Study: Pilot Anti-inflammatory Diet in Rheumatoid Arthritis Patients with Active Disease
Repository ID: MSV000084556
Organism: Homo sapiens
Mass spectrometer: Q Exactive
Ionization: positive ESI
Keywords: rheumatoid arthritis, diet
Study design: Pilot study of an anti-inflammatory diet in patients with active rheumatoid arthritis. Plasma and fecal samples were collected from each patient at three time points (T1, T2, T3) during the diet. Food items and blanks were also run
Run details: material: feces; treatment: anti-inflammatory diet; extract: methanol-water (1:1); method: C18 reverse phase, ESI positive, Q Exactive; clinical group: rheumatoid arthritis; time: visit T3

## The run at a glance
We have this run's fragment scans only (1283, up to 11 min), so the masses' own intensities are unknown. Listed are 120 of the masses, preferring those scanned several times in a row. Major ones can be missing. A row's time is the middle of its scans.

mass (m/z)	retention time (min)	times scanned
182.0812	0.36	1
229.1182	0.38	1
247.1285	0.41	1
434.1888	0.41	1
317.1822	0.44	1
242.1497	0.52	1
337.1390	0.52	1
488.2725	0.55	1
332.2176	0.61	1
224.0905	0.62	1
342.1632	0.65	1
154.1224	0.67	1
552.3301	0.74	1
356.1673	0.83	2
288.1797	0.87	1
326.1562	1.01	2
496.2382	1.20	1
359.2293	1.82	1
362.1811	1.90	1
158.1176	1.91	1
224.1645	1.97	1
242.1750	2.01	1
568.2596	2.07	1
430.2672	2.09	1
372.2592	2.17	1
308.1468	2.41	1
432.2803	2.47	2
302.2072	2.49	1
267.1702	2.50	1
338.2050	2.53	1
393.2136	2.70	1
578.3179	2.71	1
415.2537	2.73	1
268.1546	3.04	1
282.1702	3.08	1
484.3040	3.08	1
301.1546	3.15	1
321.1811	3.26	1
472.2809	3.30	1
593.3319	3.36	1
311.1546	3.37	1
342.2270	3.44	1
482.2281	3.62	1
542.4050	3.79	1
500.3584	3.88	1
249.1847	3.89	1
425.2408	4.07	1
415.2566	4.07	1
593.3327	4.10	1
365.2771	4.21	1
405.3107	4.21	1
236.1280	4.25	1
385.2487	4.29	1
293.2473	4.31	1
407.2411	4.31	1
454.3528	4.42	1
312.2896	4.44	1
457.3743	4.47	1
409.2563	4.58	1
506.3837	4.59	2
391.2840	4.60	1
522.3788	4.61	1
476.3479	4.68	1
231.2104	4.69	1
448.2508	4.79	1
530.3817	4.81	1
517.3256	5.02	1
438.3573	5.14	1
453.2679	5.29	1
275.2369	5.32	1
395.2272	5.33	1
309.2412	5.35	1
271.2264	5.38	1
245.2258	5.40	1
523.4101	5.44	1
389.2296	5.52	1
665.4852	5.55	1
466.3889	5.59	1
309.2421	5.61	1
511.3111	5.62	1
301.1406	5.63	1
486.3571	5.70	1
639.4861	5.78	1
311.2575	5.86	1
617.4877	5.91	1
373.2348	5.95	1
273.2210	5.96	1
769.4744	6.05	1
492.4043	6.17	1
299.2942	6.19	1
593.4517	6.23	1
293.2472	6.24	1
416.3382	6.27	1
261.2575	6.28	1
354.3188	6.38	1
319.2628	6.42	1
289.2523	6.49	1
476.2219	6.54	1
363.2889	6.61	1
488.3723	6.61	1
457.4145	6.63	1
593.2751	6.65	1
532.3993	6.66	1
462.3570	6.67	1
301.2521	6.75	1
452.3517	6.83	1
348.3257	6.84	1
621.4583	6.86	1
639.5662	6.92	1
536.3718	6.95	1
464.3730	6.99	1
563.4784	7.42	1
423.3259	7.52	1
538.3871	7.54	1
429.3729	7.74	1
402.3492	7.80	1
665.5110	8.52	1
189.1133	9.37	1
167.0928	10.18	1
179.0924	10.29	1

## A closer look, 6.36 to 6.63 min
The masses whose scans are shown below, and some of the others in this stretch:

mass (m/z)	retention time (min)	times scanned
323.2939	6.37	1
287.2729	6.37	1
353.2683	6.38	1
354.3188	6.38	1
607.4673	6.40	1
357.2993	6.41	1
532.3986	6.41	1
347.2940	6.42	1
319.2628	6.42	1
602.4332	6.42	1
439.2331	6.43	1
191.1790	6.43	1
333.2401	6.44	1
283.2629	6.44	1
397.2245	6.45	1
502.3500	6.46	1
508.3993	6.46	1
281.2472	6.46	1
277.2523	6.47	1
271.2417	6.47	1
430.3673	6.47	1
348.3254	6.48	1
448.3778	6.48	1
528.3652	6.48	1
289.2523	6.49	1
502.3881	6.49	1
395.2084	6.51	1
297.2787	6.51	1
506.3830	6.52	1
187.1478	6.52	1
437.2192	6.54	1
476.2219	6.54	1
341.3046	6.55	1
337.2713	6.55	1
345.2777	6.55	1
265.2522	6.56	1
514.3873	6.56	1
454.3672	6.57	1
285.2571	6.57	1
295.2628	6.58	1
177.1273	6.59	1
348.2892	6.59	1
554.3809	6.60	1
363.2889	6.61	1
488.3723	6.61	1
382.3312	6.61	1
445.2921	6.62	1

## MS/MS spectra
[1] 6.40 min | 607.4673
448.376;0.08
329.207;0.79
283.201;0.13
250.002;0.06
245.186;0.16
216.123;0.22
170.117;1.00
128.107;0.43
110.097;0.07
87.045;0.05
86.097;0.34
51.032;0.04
Ranked ion formulas (unconfirmed): C35H63N2O6+, score 0.83. If C35H63N2O6+: fragment formulas: 329.207 C16H29N2O5+, 283.201 C15H27N2O3+, 245.186 C12H25N2O3+, 216.123 C10H18NO4+, 170.117 C9H16NO2+, 128.107 C7H14NO+, 110.097 C7H12N+, 87.045 C4H7O2+, 86.097 C5H12N+.

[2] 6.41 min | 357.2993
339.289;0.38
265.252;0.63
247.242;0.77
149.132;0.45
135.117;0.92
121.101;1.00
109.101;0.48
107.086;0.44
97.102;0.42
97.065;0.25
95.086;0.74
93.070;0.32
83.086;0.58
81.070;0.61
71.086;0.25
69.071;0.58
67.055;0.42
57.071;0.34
[M+H]+ of MG 18:1, C21H40O4. Estimated probability 0.97.
Fragment ions: m/z 339.289 C21H39O3+ loss of H2O; m/z 265.252 C18H33O+ loss of C3H8O3; m/z 247.242 C18H31+; m/z 149.132 C11H17+; m/z 135.117 C10H15+; m/z 121.101 C9H13+; m/z 109.101 C8H13+; m/z 107.086 C8H11+; m/z 97.102 C7H13+; m/z 97.065 C6H9O+; m/z 95.086 C7H11+; m/z 93.070 C7H9+; m/z 83.086 C6H11+; m/z 81.070 C6H9+; m/z 71.086 C5H11+; m/z 69.071 C5H9+; m/z 67.055 C5H7+; m/z 57.071 C4H9+

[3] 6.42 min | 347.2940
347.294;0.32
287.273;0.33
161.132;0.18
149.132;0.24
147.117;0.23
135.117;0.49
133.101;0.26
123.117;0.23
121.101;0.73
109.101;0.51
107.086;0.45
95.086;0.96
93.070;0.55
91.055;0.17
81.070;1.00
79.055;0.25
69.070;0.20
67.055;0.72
Ion formula C23H39O2+; adduct and structure open. Estimated probability 0.99.
Fragment ions: m/z 347.294 C23H39O2+ precursor; m/z 287.273 C21H35+ loss of C2H4O2; m/z 161.132 C12H17+; m/z 149.132 C11H17+; m/z 147.117 C11H15+; m/z 135.117 C10H15+; m/z 133.101 C10H13+; m/z 123.117 C9H15+; m/z 121.101 C9H13+; m/z 109.101 C8H13+; m/z 107.086 C8H11+; m/z 95.086 C7H11+; m/z 93.070 C7H9+; m/z 91.055 C7H7+; m/z 81.070 C6H9+; m/z 79.055 C6H7+; m/z 69.070 C5H9+; m/z 67.055 C5H7+

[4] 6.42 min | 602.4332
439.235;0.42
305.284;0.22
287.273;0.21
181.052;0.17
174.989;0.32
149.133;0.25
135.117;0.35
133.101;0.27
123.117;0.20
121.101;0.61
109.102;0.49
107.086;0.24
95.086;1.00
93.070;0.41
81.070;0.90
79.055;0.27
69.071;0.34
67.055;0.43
Ranked ion formulas (unconfirmed): C36H61NO4P+, score 0.10. Low-mass fragments fit 149.133 C11H17+, 135.117 C10H15+, 133.101 C10H13+, 123.117 C9H15+, 121.101 C9H13+, 109.102 C8H13+, 107.086 C8H11+, 95.086 C7H11+, 93.070 C7H9+, 81.070 C6H9+, 79.055 C6H7+, 69.071 C5H9+, 67.055 C5H7+.

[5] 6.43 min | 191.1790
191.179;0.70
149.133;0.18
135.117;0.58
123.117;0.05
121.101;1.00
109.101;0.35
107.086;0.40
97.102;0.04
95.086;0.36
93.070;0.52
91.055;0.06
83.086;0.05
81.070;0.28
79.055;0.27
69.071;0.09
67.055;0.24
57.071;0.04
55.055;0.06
Ion formula C14H23+; adduct and structure open. Estimated probability 1.00.
Fragment ions: m/z 191.179 C14H23+ precursor; m/z 149.133 C11H17+ loss of C3H6; m/z 135.117 C10H15+ loss of C4H8; m/z 123.117 C9H15+ loss of C5H8; m/z 121.101 C9H13+ loss of C5H10; m/z 109.101 C8H13+ loss of C6H10; m/z 107.086 C8H11+ loss of C6H12; m/z 97.102 C7H13+ loss of C7H10; m/z 95.086 C7H11+ loss of C7H12; m/z 93.070 C7H9+ loss of C7H14; m/z 91.055 C7H7+; m/z 83.086 C6H11+; m/z 81.070 C6H9+; m/z 79.055 C6H7+; m/z 69.071 C5H9+; m/z 67.055 C5H7+; m/z 55.055 C4H7+

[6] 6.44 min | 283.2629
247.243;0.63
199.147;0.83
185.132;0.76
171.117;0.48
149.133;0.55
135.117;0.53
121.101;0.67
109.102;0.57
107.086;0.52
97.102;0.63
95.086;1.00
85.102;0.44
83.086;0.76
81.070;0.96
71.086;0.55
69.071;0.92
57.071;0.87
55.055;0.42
Ion C18H35O2+, likely [M+H]+ of C18H34O2; structure open. Estimated probability 0.77.
Fragment ions: m/z 247.243 C18H31+ loss of 2 H2O; m/z 149.133 C11H17+; m/z 135.117 C10H15+; m/z 121.101 C9H13+; m/z 109.102 C8H13+; m/z 107.086 C8H11+; m/z 97.102 C7H13+; m/z 95.086 C7H11+; m/z 85.102 C6H13+; m/z 83.086 C6H11+; m/z 81.070 C6H9+; m/z 71.086 C5H11+; m/z 69.071 C5H9+; m/z 57.071 C4H9+; m/z 55.055 C4H7+

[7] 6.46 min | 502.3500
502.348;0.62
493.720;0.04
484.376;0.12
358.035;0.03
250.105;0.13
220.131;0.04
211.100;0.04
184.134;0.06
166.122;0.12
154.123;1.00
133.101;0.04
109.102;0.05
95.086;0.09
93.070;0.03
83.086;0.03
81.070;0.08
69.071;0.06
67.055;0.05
Low-mass fragments fit 154.123 C9H16NO+, 95.086 C7H11+, 81.070 C6H9+, 69.071 C5H9+.

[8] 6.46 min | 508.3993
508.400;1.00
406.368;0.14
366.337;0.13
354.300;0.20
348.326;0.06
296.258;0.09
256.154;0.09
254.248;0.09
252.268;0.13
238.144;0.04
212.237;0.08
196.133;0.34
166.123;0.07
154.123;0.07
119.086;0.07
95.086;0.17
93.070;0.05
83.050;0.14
Tentative composition C30H54NO5+. Estimated probability 0.82.
Fragment ions: m/z 508.400 C30H54NO5+ precursor; m/z 406.368 C26H48NO2+; m/z 366.337 C23H44NO2+; m/z 354.300 C21H40NO3+; m/z 348.326 C23H42NO+; m/z 296.258 C18H34NO2+; m/z 256.154 C13H22NO4+; m/z 254.248 C16H32NO+; m/z 252.268 C17H34N+; m/z 238.144 C13H20NO3+; m/z 212.237 C14H30N+; m/z 196.133 C11H18NO2+; m/z 166.123 C10H16NO+; m/z 154.123 C9H16NO+; m/z 119.086 C9H11+; m/z 95.086 C7H11+; m/z 93.070 C7H9+; m/z 83.050 C5H7O+

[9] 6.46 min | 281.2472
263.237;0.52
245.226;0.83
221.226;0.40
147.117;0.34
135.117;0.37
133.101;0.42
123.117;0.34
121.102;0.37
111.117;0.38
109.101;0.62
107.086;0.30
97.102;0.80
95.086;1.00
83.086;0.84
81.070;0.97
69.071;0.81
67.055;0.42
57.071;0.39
Ion formula C18H33O2+; adduct and structure open. Estimated probability 1.00. Class: Fatty Acyls.
Fragment ions: m/z 263.237 C18H31O+ loss of H2O; m/z 245.226 C18H29+ loss of 2 H2O; m/z 221.226 C16H29+ loss of C2H4O2; m/z 147.117 C11H15+; m/z 135.117 C10H15+; m/z 133.101 C10H13+; m/z 123.117 C9H15+; m/z 121.102 C9H13+; m/z 111.117 C8H15+; m/z 109.101 C8H13+; m/z 107.086 C8H11+; m/z 97.102 C7H13+; m/z 95.086 C7H11+; m/z 83.086 C6H11+; m/z 81.070 C6H9+; m/z 69.071 C5H9+; m/z 67.055 C5H7+; m/z 57.071 C4H9+

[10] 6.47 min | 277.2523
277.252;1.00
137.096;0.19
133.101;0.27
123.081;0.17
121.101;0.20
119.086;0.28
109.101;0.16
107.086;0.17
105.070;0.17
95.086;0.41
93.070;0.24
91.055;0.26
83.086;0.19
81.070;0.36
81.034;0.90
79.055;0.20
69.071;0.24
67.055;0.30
Ion formula C19H33O+; adduct and structure open. Estimated probability 0.99.
Fragment ions: m/z 277.252 C19H33O+ precursor; m/z 137.096 C9H13O+; m/z 133.101 C10H13+; m/z 123.081 C8H11O+; m/z 121.101 C9H13+; m/z 119.086 C9H11+; m/z 109.101 C8H13+; m/z 107.086 C8H11+; m/z 105.070 C8H9+; m/z 95.086 C7H11+; m/z 93.070 C7H9+; m/z 91.055 C7H7+; m/z 83.086 C6H11+; m/z 81.070 C6H9+; m/z 81.034 C5H5O+; m/z 79.055 C6H7+; m/z 69.071 C5H9+; m/z 67.055 C5H7+

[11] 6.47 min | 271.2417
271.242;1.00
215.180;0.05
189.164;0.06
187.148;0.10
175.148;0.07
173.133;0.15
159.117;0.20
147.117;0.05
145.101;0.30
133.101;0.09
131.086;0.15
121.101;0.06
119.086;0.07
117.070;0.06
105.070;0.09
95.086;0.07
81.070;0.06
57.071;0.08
Ion formula C20H31+; adduct and structure open. Estimated probability 1.00.
Fragment ions: m/z 271.242 C20H31+ precursor; m/z 215.180 C16H23+ loss of C4H8; m/z 189.164 C14H21+ loss of C6H10; m/z 187.148 C14H19+ loss of C6H12; m/z 175.148 C13H19+ loss of C7H12; m/z 173.133 C13H17+ loss of C7H14; m/z 159.117 C12H15+; m/z 147.117 C11H15+; m/z 145.101 C11H13+; m/z 133.101 C10H13+; m/z 131.086 C10H11+; m/z 121.101 C9H13+; m/z 119.086 C9H11+; m/z 117.070 C9H9+; m/z 105.070 C8H9+; m/z 95.086 C7H11+; m/z 81.070 C6H9+; m/z 57.071 C4H9+

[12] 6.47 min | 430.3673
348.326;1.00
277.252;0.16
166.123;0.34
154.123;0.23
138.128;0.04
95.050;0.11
Ion formula C28H48NO2+; adduct and structure open. Estimated probability 0.99.
Fragment ions: m/z 348.326 C23H42NO+ loss of C5H6O; m/z 277.252 C19H33O+; m/z 166.123 C10H16NO+; m/z 154.123 C9H16NO+; m/z 95.050 C6H7O+

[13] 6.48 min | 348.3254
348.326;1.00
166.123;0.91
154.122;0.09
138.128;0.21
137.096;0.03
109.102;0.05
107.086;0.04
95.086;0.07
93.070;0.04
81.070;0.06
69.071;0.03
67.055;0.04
Ion formula C23H42NO+; adduct and structure open. Estimated probability 0.96.
Fragment ions: m/z 348.326 C23H42NO+ precursor; m/z 166.123 C10H16NO+; m/z 154.122 C9H16NO+; m/z 138.128 C9H16N+; m/z 109.102 C8H13+; m/z 107.086 C8H11+; m/z 95.086 C7H11+; m/z 81.070 C6H9+; m/z 67.055 C5H7+

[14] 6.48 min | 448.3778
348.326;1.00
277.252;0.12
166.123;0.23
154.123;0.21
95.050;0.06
Tentative composition C28H50NO3+. Estimated probability 0.60.
Fragment ions: m/z 348.326 C23H42NO+; m/z 277.252 C19H33O+; m/z 166.123 C10H16NO+; m/z 154.123 C9H16NO+; m/z 95.050 C6H7O+

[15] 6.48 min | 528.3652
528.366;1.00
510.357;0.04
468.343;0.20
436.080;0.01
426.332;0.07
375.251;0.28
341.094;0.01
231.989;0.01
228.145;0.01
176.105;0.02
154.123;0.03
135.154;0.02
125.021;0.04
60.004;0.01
Tentative composition C30H51NNaO5+. This ion alone may not settle the call. Estimated probability 0.81.
Fragment ions: m/z 528.366 C30H51NNaO5+ precursor; m/z 510.357 C30H49NNaO4+ loss of H2O; m/z 375.251 C21H36NaO4+; m/z 176.105 C9H15NNaO+; m/z 154.123 C9H16NO+; m/z 125.021 C4H6NaO3+

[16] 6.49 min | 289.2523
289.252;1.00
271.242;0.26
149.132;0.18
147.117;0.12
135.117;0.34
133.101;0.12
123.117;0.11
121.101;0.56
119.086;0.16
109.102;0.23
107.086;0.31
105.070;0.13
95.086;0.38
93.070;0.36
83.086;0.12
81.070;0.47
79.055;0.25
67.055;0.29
Ion formula C20H33O+; adduct and structure open. Estimated probability 1.00. Class: Prenol lipids.
Fragment ions: m/z 289.252 C20H33O+ precursor; m/z 271.242 C20H31+ loss of H2O; m/z 149.132 C11H17+; m/z 147.117 C11H15+; m/z 135.117 C10H15+; m/z 133.101 C10H13+; m/z 123.117 C9H15+; m/z 121.101 C9H13+; m/z 119.086 C9H11+; m/z 109.102 C8H13+; m/z 107.086 C8H11+; m/z 105.070 C8H9+; m/z 95.086 C7H11+; m/z 93.070 C7H9+; m/z 83.086 C6H11+; m/z 81.070 C6H9+; m/z 79.055 C6H7+; m/z 67.055 C5H7+

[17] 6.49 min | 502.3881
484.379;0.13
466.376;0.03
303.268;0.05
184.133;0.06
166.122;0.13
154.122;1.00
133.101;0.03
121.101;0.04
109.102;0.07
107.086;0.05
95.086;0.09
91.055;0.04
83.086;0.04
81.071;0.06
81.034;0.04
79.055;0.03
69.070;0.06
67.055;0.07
Ion formula C31H52NO4+; adduct and structure open. Estimated probability 0.96.
Fragment ions: m/z 484.379 C31H50NO3+ loss of H2O; m/z 303.268 C21H35O+; m/z 184.133 C10H18NO2+; m/z 154.122 C9H16NO+; m/z 121.101 C9H13+; m/z 109.102 C8H13+; m/z 107.086 C8H11+; m/z 95.086 C7H11+; m/z 83.086 C6H11+; m/z 81.071 C6H9+; m/z 69.070 C5H9+; m/z 67.055 C5H7+

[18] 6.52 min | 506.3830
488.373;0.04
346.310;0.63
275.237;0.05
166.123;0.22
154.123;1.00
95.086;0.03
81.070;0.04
Tentative composition C30H52NO5+. Estimated probability 0.83.
Fragment ions: m/z 346.310 C23H40NO+; m/z 275.237 C19H31O+; m/z 166.123 C10H16NO+; m/z 154.123 C9H16NO+

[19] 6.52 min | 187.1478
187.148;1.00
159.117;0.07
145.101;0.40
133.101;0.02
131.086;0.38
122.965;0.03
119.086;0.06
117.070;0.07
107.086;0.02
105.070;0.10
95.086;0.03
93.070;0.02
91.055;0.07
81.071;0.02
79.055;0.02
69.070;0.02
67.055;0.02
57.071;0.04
Ion formula C14H19+; adduct and structure open. Estimated probability 0.99.
Fragment ions: m/z 187.148 C14H19+ precursor; m/z 159.117 C12H15+ loss of C2H4; m/z 145.101 C11H13+ loss of C3H6; m/z 133.101 C10H13+ loss of C4H6; m/z 131.086 C10H11+ loss of C4H8; m/z 119.086 C9H11+ loss of C5H8; m/z 117.070 C9H9+ loss of C5H10; m/z 107.086 C8H11+ loss of C6H8; m/z 105.070 C8H9+ loss of C6H10; m/z 95.086 C7H11+ loss of C7H8; m/z 93.070 C7H9+ loss of C7H10; m/z 91.055 C7H7+ loss of C7H12; m/z 81.071 C6H9+; m/z 79.055 C6H7+; m/z 69.070 C5H9+; m/z 67.055 C5H7+; m/z 57.071 C4H9+

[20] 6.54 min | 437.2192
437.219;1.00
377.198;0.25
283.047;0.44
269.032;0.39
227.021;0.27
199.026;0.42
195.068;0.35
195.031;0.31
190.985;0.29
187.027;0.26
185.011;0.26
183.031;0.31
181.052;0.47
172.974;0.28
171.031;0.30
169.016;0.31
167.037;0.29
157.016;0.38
Ranked ion formulas (unconfirmed): C19H34N4NaO4S+, score 0.08. Losses from the precursor: C2H4O2 to 377.198.

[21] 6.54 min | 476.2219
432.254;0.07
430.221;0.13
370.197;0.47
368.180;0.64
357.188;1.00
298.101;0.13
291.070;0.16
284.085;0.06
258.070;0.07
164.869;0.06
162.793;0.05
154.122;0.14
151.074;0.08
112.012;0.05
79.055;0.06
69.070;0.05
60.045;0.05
Low-mass fragments fit 154.122 C9H16NO+, 69.070 C5H9+.

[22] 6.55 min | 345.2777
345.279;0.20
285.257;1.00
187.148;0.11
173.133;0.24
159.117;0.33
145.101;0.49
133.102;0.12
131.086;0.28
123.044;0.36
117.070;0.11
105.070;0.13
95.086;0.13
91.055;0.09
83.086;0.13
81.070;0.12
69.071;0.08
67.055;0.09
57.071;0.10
Ion formula C23H37O2+; adduct and structure open. Estimated probability 0.99.
Fragment ions: m/z 345.279 C23H37O2+ precursor; m/z 285.257 C21H33+ loss of C2H4O2; m/z 187.148 C14H19+; m/z 173.133 C13H17+; m/z 159.117 C12H15+; m/z 145.101 C11H13+; m/z 133.102 C10H13+; m/z 131.086 C10H11+; m/z 123.044 C7H7O2+; m/z 117.070 C9H9+; m/z 105.070 C8H9+; m/z 95.086 C7H11+; m/z 91.055 C7H7+; m/z 83.086 C6H11+; m/z 81.070 C6H9+; m/z 69.071 C5H9+; m/z 67.055 C5H7+; m/z 57.071 C4H9+

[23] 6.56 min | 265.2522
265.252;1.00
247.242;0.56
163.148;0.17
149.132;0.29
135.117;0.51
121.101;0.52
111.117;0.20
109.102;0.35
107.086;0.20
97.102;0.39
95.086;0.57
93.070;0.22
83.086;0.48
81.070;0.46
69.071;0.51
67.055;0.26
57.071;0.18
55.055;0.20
Ion formula C18H33O+; adduct and structure open. Estimated probability 1.00. Class: Fatty Acyls.
Fragment ions: m/z 265.252 C18H33O+ precursor; m/z 247.242 C18H31+ loss of H2O; m/z 163.148 C12H19+; m/z 149.132 C11H17+; m/z 135.117 C10H15+; m/z 121.101 C9H13+; m/z 111.117 C8H15+; m/z 109.102 C8H13+; m/z 107.086 C8H11+; m/z 97.102 C7H13+; m/z 95.086 C7H11+; m/z 93.070 C7H9+; m/z 83.086 C6H11+; m/z 81.070 C6H9+; m/z 69.071 C5H9+; m/z 67.055 C5H7+; m/z 57.071 C4H9+; m/z 55.055 C4H7+

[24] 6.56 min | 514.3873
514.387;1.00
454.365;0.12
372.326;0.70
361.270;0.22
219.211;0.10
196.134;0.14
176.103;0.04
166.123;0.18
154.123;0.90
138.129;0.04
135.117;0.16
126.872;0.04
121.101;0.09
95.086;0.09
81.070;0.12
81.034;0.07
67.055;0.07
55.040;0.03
Ranked ion formulas (unconfirmed): C32H52NO4+, score 0.41. Low-mass fragments fit 166.123 C10H16NO+, 154.123 C9H16NO+, 135.117 C10H15+, 121.101 C9H13+, 95.086 C7H11+, 81.070 C6H9+, 81.034 C5H5O+.

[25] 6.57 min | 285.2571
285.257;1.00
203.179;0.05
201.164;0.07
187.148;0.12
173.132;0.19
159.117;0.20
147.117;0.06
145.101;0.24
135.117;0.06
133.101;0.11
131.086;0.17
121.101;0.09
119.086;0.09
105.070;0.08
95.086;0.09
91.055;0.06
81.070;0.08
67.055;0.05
Ion formula C21H33+; adduct and structure open. Estimated probability 1.00.
Fragment ions: m/z 285.257 C21H33+ precursor; m/z 203.179 C15H23+ loss of C6H10; m/z 201.164 C15H21+ loss of C6H12; m/z 187.148 C14H19+ loss of C7H14; m/z 173.132 C13H17+; m/z 159.117 C12H15+; m/z 147.117 C11H15+; m/z 145.101 C11H13+; m/z 135.117 C10H15+; m/z 133.101 C10H13+; m/z 131.086 C10H11+; m/z 121.101 C9H13+; m/z 119.086 C9H11+; m/z 105.070 C8H9+; m/z 95.086 C7H11+; m/z 91.055 C7H7+; m/z 81.070 C6H9+; m/z 67.055 C5H7+

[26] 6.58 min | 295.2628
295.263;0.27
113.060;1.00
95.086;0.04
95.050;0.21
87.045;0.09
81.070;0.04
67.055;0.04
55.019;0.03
Ion formula C19H35O2+; adduct and structure open. Estimated probability 0.99.
Fragment ions: m/z 295.263 C19H35O2+ precursor; m/z 113.060 C6H9O2+; m/z 95.050 C6H7O+; m/z 87.045 C4H7O2+; m/z 81.070 C6H9+; m/z 67.055 C5H7+

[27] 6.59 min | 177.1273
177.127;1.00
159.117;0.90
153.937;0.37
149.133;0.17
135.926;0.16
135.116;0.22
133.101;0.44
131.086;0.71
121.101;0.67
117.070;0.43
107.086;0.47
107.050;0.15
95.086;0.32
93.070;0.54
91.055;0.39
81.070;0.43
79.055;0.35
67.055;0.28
Ion formula C12H17O+; adduct and structure open. Estimated probability 1.00.
Fragment ions: m/z 177.127 C12H17O+ precursor; m/z 159.117 C12H15+ loss of H2O; m/z 149.133 C11H17+ loss of CO; m/z 135.116 C10H15+ loss of C2H2O; m/z 133.101 C10H13+ loss of C2H4O; m/z 131.086 C10H11+ loss of C2H6O; m/z 121.101 C9H13+ loss of C3H4O; m/z 117.070 C9H9+ loss of C3H8O; m/z 107.086 C8H11+ loss of C4H6O; m/z 107.050 C7H7O+ loss of C5H10; m/z 95.086 C7H11+ loss of C5H6O; m/z 93.070 C7H9+ loss of C5H8O; m/z 91.055 C7H7+ loss of C5H10O; m/z 81.070 C6H9+ loss of C6H8O; m/z 79.055 C6H7+ loss of C6H10O; m/z 67.055 C5H7+

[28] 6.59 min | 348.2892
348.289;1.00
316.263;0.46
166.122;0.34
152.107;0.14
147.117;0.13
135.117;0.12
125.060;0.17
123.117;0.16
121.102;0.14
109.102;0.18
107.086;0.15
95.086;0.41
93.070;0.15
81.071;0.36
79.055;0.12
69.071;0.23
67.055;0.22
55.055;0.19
Ion formula C22H38NO2+; adduct and structure open. Estimated probability 0.98.
Fragment ions: m/z 348.289 C22H38NO2+ precursor; m/z 316.263 C21H34NO+ loss of CH4O; m/z 166.122 C10H16NO+; m/z 152.107 C9H14NO+; m/z 147.117 C11H15+; m/z 135.117 C10H15+; m/z 125.060 C7H9O2+; m/z 123.117 C9H15+; m/z 121.102 C9H13+; m/z 109.102 C8H13+; m/z 107.086 C8H11+; m/z 95.086 C7H11+; m/z 93.070 C7H9+; m/z 81.071 C6H9+; m/z 79.055 C6H7+; m/z 69.071 C5H9+; m/z 67.055 C5H7+; m/z 55.055 C4H7+

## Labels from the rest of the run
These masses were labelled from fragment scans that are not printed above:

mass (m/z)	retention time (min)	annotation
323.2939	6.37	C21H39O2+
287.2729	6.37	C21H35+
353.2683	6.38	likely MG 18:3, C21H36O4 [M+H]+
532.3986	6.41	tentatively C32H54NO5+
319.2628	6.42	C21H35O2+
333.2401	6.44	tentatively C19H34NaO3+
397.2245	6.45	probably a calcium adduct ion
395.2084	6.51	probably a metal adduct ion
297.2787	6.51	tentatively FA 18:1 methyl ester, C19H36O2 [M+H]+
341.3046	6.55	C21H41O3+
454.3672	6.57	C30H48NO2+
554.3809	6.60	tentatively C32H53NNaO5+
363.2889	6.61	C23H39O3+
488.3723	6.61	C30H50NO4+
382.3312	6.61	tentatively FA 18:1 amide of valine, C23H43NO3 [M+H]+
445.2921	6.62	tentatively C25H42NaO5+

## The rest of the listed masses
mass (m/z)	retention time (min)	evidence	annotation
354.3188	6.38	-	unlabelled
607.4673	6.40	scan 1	unlabelled
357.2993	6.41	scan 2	MG 18:1, C21H40O4 [M+H]+
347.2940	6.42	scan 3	C23H39O2+
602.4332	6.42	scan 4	unlabelled
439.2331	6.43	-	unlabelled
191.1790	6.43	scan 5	C14H23+
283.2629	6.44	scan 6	probably C18H34O2 [M+H]+
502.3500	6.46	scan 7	unlabelled
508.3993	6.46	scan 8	tentatively C30H54NO5+
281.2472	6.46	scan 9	C18H33O2+
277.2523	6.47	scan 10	C19H33O+
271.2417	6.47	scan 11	C20H31+
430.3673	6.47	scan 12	C28H48NO2+
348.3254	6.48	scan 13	C23H42NO+
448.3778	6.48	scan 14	tentatively C28H50NO3+
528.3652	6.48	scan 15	tentatively C30H51NNaO5+
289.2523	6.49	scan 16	C20H33O+
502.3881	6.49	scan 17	C31H52NO4+
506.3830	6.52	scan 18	tentatively C30H52NO5+
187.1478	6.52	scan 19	C14H19+
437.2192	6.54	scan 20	unlabelled
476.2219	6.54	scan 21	unlabelled
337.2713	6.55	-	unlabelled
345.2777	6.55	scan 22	C23H37O2+
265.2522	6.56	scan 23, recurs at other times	C18H33O+ (perhaps background, or a peak's tail)
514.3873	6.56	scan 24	unlabelled
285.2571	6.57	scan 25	C21H33+
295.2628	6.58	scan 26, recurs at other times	C19H35O2+ (perhaps background, or a peak's tail)
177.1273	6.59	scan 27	C12H17O+
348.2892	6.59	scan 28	C22H38NO2+